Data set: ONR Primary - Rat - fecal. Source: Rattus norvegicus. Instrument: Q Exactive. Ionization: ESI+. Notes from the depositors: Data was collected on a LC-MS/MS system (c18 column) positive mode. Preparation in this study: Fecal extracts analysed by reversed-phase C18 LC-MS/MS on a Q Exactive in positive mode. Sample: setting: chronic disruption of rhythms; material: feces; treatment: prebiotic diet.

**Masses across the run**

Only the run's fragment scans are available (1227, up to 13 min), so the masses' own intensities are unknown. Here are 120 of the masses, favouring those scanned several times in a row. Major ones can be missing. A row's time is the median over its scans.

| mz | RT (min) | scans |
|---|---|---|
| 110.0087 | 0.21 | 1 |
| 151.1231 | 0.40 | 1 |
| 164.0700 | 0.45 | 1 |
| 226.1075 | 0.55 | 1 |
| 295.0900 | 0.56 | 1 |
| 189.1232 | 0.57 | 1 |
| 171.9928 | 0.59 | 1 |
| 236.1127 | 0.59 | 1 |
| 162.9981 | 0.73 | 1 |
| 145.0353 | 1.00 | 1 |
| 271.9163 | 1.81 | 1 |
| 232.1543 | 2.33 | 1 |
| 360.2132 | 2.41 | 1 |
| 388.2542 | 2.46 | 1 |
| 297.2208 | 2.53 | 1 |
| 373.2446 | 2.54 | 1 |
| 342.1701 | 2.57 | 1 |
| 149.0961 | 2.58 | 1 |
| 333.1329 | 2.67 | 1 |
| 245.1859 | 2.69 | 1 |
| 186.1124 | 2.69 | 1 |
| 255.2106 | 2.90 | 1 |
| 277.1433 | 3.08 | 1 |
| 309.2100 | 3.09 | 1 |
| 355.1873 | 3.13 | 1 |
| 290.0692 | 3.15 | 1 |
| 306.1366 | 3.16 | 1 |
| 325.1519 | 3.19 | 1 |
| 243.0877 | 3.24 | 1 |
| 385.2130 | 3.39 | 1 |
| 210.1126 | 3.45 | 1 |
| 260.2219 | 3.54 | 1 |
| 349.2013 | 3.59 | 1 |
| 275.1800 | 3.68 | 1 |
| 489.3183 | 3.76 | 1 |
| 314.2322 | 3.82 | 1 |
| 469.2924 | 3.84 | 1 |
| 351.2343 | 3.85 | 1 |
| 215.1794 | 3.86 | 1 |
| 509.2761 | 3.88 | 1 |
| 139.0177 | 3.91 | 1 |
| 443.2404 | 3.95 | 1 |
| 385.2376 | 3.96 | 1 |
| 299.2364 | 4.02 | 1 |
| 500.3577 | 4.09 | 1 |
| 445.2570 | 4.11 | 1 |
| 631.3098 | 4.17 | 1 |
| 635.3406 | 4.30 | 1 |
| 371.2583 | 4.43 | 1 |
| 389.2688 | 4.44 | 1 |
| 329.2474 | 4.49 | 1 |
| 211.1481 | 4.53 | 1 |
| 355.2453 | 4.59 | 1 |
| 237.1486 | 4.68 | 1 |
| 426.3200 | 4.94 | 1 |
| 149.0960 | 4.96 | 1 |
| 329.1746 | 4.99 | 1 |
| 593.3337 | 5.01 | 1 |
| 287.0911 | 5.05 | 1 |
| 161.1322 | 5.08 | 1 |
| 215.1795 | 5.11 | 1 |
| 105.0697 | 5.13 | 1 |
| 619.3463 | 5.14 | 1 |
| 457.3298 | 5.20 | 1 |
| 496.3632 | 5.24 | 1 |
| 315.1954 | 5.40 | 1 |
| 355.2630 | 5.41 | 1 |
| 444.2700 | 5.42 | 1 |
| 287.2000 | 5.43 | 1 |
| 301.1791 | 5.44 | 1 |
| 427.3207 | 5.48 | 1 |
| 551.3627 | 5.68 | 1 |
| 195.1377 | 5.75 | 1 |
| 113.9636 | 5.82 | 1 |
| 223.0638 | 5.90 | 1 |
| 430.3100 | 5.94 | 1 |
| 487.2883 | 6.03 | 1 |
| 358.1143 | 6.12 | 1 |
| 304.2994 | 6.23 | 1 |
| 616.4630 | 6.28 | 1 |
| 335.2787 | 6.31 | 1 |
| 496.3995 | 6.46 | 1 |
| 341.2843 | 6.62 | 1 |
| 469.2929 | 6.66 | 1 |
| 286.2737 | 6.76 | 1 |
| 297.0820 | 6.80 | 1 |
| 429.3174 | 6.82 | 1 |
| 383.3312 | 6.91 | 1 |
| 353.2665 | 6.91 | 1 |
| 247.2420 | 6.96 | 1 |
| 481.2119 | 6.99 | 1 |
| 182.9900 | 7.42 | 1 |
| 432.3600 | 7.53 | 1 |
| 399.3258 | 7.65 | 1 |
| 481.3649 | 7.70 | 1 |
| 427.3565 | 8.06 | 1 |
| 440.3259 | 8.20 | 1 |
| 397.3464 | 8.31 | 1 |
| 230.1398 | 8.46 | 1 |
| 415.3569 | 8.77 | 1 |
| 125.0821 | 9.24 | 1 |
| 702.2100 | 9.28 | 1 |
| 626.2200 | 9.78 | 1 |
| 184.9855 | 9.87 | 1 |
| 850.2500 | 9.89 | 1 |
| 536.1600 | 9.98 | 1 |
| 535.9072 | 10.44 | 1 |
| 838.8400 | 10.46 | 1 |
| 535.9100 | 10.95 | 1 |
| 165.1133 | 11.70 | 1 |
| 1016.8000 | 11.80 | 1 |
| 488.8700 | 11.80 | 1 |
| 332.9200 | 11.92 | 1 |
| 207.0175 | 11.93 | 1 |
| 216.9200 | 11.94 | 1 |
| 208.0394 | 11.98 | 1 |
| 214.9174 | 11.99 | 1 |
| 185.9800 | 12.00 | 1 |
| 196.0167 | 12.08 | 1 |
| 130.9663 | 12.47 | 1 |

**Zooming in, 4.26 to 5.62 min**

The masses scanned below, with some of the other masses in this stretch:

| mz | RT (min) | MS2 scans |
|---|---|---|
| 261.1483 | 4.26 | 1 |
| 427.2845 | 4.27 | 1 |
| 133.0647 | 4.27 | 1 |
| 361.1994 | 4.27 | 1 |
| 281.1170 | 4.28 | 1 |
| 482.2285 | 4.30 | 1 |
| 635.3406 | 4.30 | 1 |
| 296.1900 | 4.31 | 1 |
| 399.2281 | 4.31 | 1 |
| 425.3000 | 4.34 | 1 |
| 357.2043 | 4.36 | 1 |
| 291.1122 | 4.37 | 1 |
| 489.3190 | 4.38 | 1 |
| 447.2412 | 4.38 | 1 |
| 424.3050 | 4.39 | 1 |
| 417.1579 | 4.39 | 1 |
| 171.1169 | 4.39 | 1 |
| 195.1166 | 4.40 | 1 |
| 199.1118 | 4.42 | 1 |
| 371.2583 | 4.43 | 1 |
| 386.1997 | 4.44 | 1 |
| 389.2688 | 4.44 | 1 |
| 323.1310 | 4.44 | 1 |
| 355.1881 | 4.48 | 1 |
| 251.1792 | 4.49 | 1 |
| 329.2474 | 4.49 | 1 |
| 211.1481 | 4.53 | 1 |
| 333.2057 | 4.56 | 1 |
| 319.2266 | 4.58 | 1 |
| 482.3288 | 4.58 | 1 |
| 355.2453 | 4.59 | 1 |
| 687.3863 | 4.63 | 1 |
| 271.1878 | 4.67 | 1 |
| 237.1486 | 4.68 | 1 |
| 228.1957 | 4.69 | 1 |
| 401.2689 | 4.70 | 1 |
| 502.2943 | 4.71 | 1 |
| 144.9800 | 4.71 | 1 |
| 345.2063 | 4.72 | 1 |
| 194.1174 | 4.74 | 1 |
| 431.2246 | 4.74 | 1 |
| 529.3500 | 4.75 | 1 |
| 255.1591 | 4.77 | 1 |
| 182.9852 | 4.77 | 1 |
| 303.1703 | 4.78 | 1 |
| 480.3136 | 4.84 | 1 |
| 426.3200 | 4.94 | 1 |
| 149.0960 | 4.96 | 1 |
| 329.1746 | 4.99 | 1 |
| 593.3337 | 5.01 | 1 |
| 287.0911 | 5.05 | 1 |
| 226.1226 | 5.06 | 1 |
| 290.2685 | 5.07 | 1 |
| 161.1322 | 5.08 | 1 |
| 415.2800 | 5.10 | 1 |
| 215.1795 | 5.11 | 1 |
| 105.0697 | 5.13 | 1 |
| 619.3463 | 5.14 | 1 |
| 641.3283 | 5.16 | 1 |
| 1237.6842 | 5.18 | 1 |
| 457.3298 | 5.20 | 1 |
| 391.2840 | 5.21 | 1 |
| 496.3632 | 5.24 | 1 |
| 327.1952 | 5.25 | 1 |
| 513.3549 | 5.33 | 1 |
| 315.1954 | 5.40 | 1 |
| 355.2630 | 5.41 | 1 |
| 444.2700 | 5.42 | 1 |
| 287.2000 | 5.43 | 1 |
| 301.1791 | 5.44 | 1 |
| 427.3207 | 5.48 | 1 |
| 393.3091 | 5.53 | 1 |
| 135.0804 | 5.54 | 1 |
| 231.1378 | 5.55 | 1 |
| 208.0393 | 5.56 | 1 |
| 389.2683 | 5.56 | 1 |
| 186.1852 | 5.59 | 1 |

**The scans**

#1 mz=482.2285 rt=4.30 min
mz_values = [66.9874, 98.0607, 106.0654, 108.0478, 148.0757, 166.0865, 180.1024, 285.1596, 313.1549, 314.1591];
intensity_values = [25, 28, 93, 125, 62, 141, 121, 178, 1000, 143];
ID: Small ions: 106.0654 C7H8N+. Ranked ion formulas (unconfirmed): C26H32N3O6+ 0.35. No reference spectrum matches.

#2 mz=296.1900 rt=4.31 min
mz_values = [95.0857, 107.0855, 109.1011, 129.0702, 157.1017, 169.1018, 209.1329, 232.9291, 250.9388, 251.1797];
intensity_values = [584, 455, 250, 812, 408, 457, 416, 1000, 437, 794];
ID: Small ions: 109.1011 C8H13+, 107.0855 C8H11+, 95.0857 C7H11+. Formula: undetermined. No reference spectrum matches.

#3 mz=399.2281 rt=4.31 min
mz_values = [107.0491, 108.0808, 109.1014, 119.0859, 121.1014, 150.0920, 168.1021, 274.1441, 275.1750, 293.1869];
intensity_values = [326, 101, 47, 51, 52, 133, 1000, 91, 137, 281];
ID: Likely formula C23H30N2O4 ([M+H]+, ion C23H31N2O4+).
Annotated peaks: 293.1869 C16H25N2O3+; 275.1750 C16H23N2O2+; 274.1441 C16H20NO3+; 168.1021 C9H14NO2+; 150.0920 C9H12NO+; 121.1014 C9H13+; 119.0859 C9H11+; 109.1014 C8H13+; 108.0808 C7H10N+; 107.0491 C7H7O+

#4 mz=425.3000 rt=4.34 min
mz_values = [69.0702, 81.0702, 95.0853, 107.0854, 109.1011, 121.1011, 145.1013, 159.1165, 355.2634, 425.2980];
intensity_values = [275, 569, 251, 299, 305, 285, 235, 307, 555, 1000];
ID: Small ions: 159.1165 C12H15+, 145.1013 C11H13+, 121.1011 C9H13+, 109.1011 C8H13+, 107.0854 C8H11+, 95.0853 C7H11+, 81.0702 C6H9+, 69.0702 C5H9+. Formula: undetermined. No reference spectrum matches.

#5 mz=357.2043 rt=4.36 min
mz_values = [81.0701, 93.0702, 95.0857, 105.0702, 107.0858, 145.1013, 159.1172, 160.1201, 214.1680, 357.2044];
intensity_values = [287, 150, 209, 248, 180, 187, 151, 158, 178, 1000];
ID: Ion formula probably C20H30NaO4+.
Annotated peaks: 357.2044 C20H30NaO4+ precursor; 159.1172 C12H15+; 145.1013 C11H13+; 107.0858 C8H11+; 105.0702 C8H9+; 95.0857 C7H11+; 93.0702 C7H9+; 81.0701 C6H9+
Structure candidates for C20H30O4 [M+Na]+, most likely first: CC12CCC(O)CC1=CCC1C2CCC2(C)C1CCC2(O)C(=O)O 0.11; none of these 0.89

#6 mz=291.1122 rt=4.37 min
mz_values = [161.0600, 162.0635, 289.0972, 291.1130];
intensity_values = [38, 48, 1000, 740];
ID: Ion formula probably C18H15N2O2+. This scan alone may not settle the call.

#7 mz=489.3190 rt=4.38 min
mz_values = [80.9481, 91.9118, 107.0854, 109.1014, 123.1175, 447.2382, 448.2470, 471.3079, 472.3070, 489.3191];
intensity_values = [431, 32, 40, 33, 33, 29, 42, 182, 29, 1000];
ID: Ion formula probably C27H46NaO6+. This scan alone may not settle the call.

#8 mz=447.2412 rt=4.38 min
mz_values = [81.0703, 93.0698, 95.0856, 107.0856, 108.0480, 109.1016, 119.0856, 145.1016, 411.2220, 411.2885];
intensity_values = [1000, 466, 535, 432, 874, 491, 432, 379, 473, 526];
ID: Neutral losses: 2 H2O to 411.2220. Small ions: 145.1016 C11H13+, 119.0856 C9H11+, 109.1016 C8H13+, 107.0856 C8H11+, 95.0856 C7H11+, 93.0698 C7H9+, 81.0703 C6H9+. Formula: undetermined. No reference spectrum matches.

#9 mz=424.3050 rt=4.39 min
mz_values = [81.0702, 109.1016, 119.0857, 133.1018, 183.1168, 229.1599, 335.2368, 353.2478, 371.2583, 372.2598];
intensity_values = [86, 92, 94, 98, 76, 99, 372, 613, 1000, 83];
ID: Likely 3-Dehydrocholic acid, CC(CCC(=O)O)C1CCC2C3C(O)CC4CC(=O)CCC4(C)C3CC(O)C12C or a close isomer (C24H38O5, [M+NH4]+). Class: Steroids and steroid derivatives.
Annotated peaks: 371.2583 C24H35O3+ (2 H2O + NH3 lost); 353.2478 C24H33O2+; 335.2368 C24H31O+; 229.1599 C16H21O+; 183.1168 C14H15+; 133.1018 C10H13+; 119.0857 C9H11+; 109.1016 C8H13+; 81.0702 C6H9+
Structure candidates for C24H38O5 [M+NH4]+, most likely first: 3-Dehydrocholic acid, CC(CCC(=O)O)C1CCC2C3C(O)CC4CC(=O)CCC4(C)C3CC(O)C12C 0.37; none of these 0.63

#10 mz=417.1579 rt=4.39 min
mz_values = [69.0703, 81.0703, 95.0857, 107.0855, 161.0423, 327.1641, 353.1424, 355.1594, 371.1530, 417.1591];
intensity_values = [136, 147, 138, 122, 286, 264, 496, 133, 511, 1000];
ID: Neutral losses: CH2O2 to 371.1530, CH2O2 + H2O to 353.1424. Small ions: 107.0855 C8H11+, 95.0857 C7H11+, 81.0703 C6H9+, 69.0703 C5H9+. Ranked ion formulas (unconfirmed): C19H29O8S+ 0.44; C20H25N4O4S+ 0.10. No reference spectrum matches.

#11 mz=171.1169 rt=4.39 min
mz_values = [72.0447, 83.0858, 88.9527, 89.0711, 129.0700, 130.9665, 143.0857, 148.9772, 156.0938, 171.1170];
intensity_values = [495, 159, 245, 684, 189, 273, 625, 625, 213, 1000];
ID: Composition C13H15+; not identified further. This scan alone may not settle the call.

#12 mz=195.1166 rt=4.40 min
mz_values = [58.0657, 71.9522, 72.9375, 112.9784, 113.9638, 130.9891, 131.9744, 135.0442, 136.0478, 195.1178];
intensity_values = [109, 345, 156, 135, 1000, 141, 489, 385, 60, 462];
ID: Composition C15H15+; not identified further. Another ion of the same compound would help confirm this. Much of the strong signal is not assigned to this ion.

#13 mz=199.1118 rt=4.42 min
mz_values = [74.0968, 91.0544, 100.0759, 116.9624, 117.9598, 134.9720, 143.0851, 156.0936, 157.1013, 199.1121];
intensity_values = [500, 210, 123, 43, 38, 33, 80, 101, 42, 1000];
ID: Composition C14H15O+; not identified further. This scan alone may not settle the call.

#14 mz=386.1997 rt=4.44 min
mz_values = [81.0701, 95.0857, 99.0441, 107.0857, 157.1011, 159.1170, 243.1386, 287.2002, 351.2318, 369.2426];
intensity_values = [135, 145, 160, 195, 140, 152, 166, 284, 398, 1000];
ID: Small ions: 159.1170 C12H15+, 157.1011 C12H13+, 107.0857 C8H11+, 99.0441 C5H7O2+, 95.0857 C7H11+, 81.0701 C6H9+. Formula: undetermined. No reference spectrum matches.

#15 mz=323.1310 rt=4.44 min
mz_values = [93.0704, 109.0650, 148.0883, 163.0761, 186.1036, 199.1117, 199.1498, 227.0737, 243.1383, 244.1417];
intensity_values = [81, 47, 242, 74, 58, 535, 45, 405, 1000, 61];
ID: Ranked ion formulas (unconfirmed): C17H23O4S+ 0.88. If right, neutral C17H22O4S, [M+H]+. If C17H23O4S+: fragments: 243.1383 C16H19O2+, 227.0737 C11H15O3S+, 199.1117 C14H15O+, 163.0761 C10H11O2+, 109.0650 C7H9O+, 93.0704 C7H9+. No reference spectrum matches.

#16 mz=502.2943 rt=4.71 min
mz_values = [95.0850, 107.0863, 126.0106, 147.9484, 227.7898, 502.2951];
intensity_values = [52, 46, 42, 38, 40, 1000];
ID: Ion formula probably C27H45NNaO4S+. Another ion of the same compound would help confirm this.
Annotated peaks: 502.2951 C27H45NNaO4S+ precursor; 107.0863 C8H11+; 95.0850 C7H11+

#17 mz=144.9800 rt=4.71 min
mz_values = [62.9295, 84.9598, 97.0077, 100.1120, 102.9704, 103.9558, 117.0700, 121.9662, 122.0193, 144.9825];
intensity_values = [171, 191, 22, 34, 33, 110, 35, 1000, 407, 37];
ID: Reads as inorganic or metal-containing ion.

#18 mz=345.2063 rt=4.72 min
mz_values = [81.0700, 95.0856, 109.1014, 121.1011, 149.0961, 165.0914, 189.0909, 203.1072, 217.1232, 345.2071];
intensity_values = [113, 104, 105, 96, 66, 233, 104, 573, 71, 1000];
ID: Ion formula probably C21H29O4+.
Annotated peaks: 345.2071 C21H29O4+ precursor; 217.1232 C14H17O2+; 203.1072 C13H15O2+; 189.0909 C12H13O2+; 165.0914 C10H13O2+; 149.0961 C10H13O+; 121.1011 C9H13+; 109.1014 C8H13+; 95.0856 C7H11+; 81.0700 C6H9+

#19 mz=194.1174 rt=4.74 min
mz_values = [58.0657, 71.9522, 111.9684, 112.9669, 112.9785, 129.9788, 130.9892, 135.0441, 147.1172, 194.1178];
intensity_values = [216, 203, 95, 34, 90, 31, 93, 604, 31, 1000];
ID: Likely formula C11H16NO2 ([M]+, ion C11H16NO2+).
Annotated peaks: 194.1178 C11H16NO2+ precursor; 135.0441 C8H7O2+ (C3H9N lost); 58.0657 C3H8N+
Structure candidates for C11H16NO2 [M]+, most likely first: (4-carboxyphenyl)methyl-trimethylazanium, C[N+](C)(C)Cc1ccc(C(=O)O)cc1 0.48; (3-carboxyphenyl)methyl-trimethylazanium, C[N+](C)(C)Cc1cccc(C(=O)O)c1 0.03; none of these 0.49

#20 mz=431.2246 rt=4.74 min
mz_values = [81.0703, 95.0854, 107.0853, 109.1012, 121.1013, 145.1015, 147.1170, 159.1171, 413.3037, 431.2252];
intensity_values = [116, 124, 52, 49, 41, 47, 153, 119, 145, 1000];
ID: Ion formula probably C25H35O4S+.
Annotated peaks: 431.2252 C25H35O4S+ precursor; 159.1171 C12H15+; 147.1170 C11H15+; 145.1015 C11H13+; 121.1013 C9H13+; 109.1012 C8H13+; 107.0853 C8H11+; 95.0854 C7H11+; 81.0703 C6H9+

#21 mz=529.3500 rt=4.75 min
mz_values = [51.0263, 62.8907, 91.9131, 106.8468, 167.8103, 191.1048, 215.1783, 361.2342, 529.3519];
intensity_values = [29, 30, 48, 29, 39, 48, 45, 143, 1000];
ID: Ion formula probably C30H50NaO6+.

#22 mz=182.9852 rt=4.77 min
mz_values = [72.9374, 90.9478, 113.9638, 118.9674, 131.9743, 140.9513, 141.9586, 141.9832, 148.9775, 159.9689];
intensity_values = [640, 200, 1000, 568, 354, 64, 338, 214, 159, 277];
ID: Reads as inorganic or metal-containing ion.

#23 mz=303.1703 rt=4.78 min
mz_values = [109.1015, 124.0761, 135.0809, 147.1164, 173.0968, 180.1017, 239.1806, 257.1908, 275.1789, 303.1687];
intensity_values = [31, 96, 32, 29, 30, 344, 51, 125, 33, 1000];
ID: Small ions: 147.1164 C11H15+, 135.0809 C9H11O+, 124.0761 C7H10NO+, 109.1015 C8H13+. Formula: undetermined. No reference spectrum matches.

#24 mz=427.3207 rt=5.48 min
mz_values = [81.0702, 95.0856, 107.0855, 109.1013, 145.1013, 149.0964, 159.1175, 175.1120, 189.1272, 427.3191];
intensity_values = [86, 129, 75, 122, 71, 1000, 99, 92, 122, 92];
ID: Composition C28H43O3+; not identified further.
Annotated peaks: 427.3191 C28H43O3+ precursor; 189.1272 C13H17O+; 175.1120 C12H15O+; 159.1175 C12H15+; 149.0964 C10H13O+; 145.1013 C11H13+; 109.1013 C8H13+; 107.0855 C8H11+; 95.0856 C7H11+; 81.0702 C6H9+

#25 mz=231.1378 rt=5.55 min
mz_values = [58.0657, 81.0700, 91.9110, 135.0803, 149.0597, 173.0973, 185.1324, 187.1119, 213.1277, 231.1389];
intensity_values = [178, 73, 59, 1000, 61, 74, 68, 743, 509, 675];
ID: Composition C15H19O2+; not identified further.
Annotated peaks: 231.1389 C15H19O2+ precursor; 213.1277 C15H17O+ (H2O lost); 187.1119 C13H15O+ (C2H4O lost); 185.1324 C14H17+ (CH2O2 lost); 173.0973 C12H13O+ (C3H6O lost); 149.0597 C9H9O2+ (C6H10 lost); 135.0803 C9H11O+ (C6H8O lost); 81.0700 C6H9+

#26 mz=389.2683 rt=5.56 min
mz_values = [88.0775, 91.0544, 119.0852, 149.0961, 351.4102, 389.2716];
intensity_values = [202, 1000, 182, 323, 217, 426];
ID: Composition C24H37O4+; not identified further.
Annotated peaks: 389.2716 C24H37O4+ precursor; 149.0961 C10H13O+; 119.0852 C9H11+; 91.0544 C7H7+
Structure candidates for C24H36O4 [M+H]+, most likely first: CC(C)CC(CC=C1CC(CO)(COCc2ccccc2)OC1=O)CC(C)C 0.12; CC(C)C(CC=C1C(=O)OC(CO)(COCc2ccccc2)C1(C)C)C(C)C 0.04; none of these 0.84

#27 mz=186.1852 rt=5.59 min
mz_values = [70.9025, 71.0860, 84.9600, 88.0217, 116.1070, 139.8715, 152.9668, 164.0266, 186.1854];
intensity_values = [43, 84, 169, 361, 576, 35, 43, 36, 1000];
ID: Likely formula C11H23NO ([M+H]+, ion C11H24NO+).
Annotated peaks: 186.1854 C11H24NO+ precursor; 116.1070 C6H14NO+ (C5H10 lost); 71.0860 C5H11+
Structure candidates for C11H23NO [M+H]+, most likely first: CCC(C)CNC(=O)C(C)C(C)C (in silico) 0.12; N-[(2S)-2-methylbutyl]hexanamide, CCCCCC(=O)NCC(C)CC 0.08; 3-methyl-N-(2-methylbutyl)pentanamide, CCC(C)CNC(=O)CC(C)CC 0.08; N-pentylhexanamide, CCCCCNC(=O)CCCCC 0.07; none of these 0.65

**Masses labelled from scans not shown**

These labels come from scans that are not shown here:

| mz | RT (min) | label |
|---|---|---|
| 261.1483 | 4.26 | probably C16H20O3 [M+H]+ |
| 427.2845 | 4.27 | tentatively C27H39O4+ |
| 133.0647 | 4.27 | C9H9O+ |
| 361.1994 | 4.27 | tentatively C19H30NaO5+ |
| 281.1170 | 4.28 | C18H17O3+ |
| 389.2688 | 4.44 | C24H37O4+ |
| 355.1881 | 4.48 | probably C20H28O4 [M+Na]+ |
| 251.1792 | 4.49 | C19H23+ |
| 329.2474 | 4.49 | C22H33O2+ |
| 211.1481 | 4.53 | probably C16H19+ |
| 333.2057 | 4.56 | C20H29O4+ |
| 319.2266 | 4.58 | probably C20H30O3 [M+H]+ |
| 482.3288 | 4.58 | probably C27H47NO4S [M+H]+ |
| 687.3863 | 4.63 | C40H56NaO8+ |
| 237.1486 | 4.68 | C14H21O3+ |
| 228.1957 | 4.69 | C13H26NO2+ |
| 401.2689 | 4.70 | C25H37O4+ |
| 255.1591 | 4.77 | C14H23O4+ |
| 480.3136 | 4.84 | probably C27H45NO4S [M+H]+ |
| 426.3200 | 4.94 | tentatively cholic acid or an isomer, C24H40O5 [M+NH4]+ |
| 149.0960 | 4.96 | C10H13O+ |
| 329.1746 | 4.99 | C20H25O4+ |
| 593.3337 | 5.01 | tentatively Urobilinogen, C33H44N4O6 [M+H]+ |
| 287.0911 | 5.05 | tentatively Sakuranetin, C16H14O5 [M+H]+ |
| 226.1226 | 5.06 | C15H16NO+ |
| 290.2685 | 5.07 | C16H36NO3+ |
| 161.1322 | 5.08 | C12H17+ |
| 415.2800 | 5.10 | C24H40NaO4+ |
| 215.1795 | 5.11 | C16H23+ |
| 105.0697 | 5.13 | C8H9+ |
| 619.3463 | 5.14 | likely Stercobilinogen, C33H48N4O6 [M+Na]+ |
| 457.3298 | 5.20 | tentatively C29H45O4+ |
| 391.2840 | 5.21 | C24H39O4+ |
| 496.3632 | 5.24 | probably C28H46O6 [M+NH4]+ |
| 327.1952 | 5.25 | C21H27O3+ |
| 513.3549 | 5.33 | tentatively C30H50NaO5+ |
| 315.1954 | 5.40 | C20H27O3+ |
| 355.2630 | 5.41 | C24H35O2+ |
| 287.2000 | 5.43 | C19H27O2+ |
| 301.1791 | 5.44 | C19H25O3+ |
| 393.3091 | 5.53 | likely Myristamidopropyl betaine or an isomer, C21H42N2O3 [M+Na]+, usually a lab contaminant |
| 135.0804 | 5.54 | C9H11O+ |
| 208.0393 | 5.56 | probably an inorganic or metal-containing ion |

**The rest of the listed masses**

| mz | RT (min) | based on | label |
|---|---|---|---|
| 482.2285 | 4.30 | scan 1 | not assigned |
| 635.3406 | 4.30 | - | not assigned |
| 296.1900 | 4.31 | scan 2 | not assigned |
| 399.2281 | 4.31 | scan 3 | probably C23H30N2O4 [M+H]+ |
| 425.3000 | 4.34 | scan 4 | not assigned |
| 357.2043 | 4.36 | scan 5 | tentatively C20H30NaO4+ |
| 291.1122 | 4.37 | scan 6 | tentatively C18H15N2O2+ |
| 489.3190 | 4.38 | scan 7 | tentatively C27H46NaO6+ |
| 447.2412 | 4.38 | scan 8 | not assigned |
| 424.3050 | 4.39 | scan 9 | likely 3-Dehydrocholic acid or an isomer, C24H38O5 [M+NH4]+ |
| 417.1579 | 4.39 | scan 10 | not assigned |
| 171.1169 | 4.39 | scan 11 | probably C13H15+ |
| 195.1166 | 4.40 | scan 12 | probably C15H15+ (the spectrum may be mixed) |
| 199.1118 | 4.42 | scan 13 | probably C14H15O+ |
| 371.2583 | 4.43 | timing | probably [M+H-2H2O]+ of the molecule that gives 424.3050 (likely 3-Dehydrocholic acid or an isomer) |
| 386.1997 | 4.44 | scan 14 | not assigned |
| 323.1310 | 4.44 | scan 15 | not assigned |
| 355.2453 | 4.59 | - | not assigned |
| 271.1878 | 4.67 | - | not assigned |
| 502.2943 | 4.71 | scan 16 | tentatively C27H45NNaO4S+ |
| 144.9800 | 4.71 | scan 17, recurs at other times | probably an inorganic or metal-containing ion (perhaps background, or a peak's tail) |
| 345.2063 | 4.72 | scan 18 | tentatively C21H29O4+ |
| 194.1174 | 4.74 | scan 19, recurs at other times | probably C11H16NO2 [M]+ (perhaps background, or a peak's tail) |
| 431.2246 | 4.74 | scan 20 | tentatively C25H35O4S+ |
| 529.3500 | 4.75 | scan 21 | tentatively C30H50NaO6+ |
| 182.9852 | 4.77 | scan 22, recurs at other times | probably an inorganic or metal-containing ion (perhaps background, or a peak's tail) |
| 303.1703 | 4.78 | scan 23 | not assigned |
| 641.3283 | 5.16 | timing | probably [M+2Na-H]+ of the molecule that gives 619.3463 (likely Stercobilinogen) |
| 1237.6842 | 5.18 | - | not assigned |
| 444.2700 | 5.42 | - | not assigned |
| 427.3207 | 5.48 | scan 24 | C28H43O3+ |
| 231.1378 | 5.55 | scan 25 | C15H19O2+ |
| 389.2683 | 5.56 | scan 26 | C24H37O4+ |
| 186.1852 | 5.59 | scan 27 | probably C11H23NO [M+H]+ |

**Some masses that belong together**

- At 4.39 min, 2 masses probably come from one molecule, likely 3-Dehydrocholic acid or an isomer (C24H38O5): 424.3050 [M+NH4]+ and 371.2583 [M+H-2H2O]+.
- At 5.14 min, 2 masses probably come from one molecule, likely Stercobilinogen (C33H48N4O6): 619.3463 [M+Na]+ and 641.3283 [M+2Na-H]+.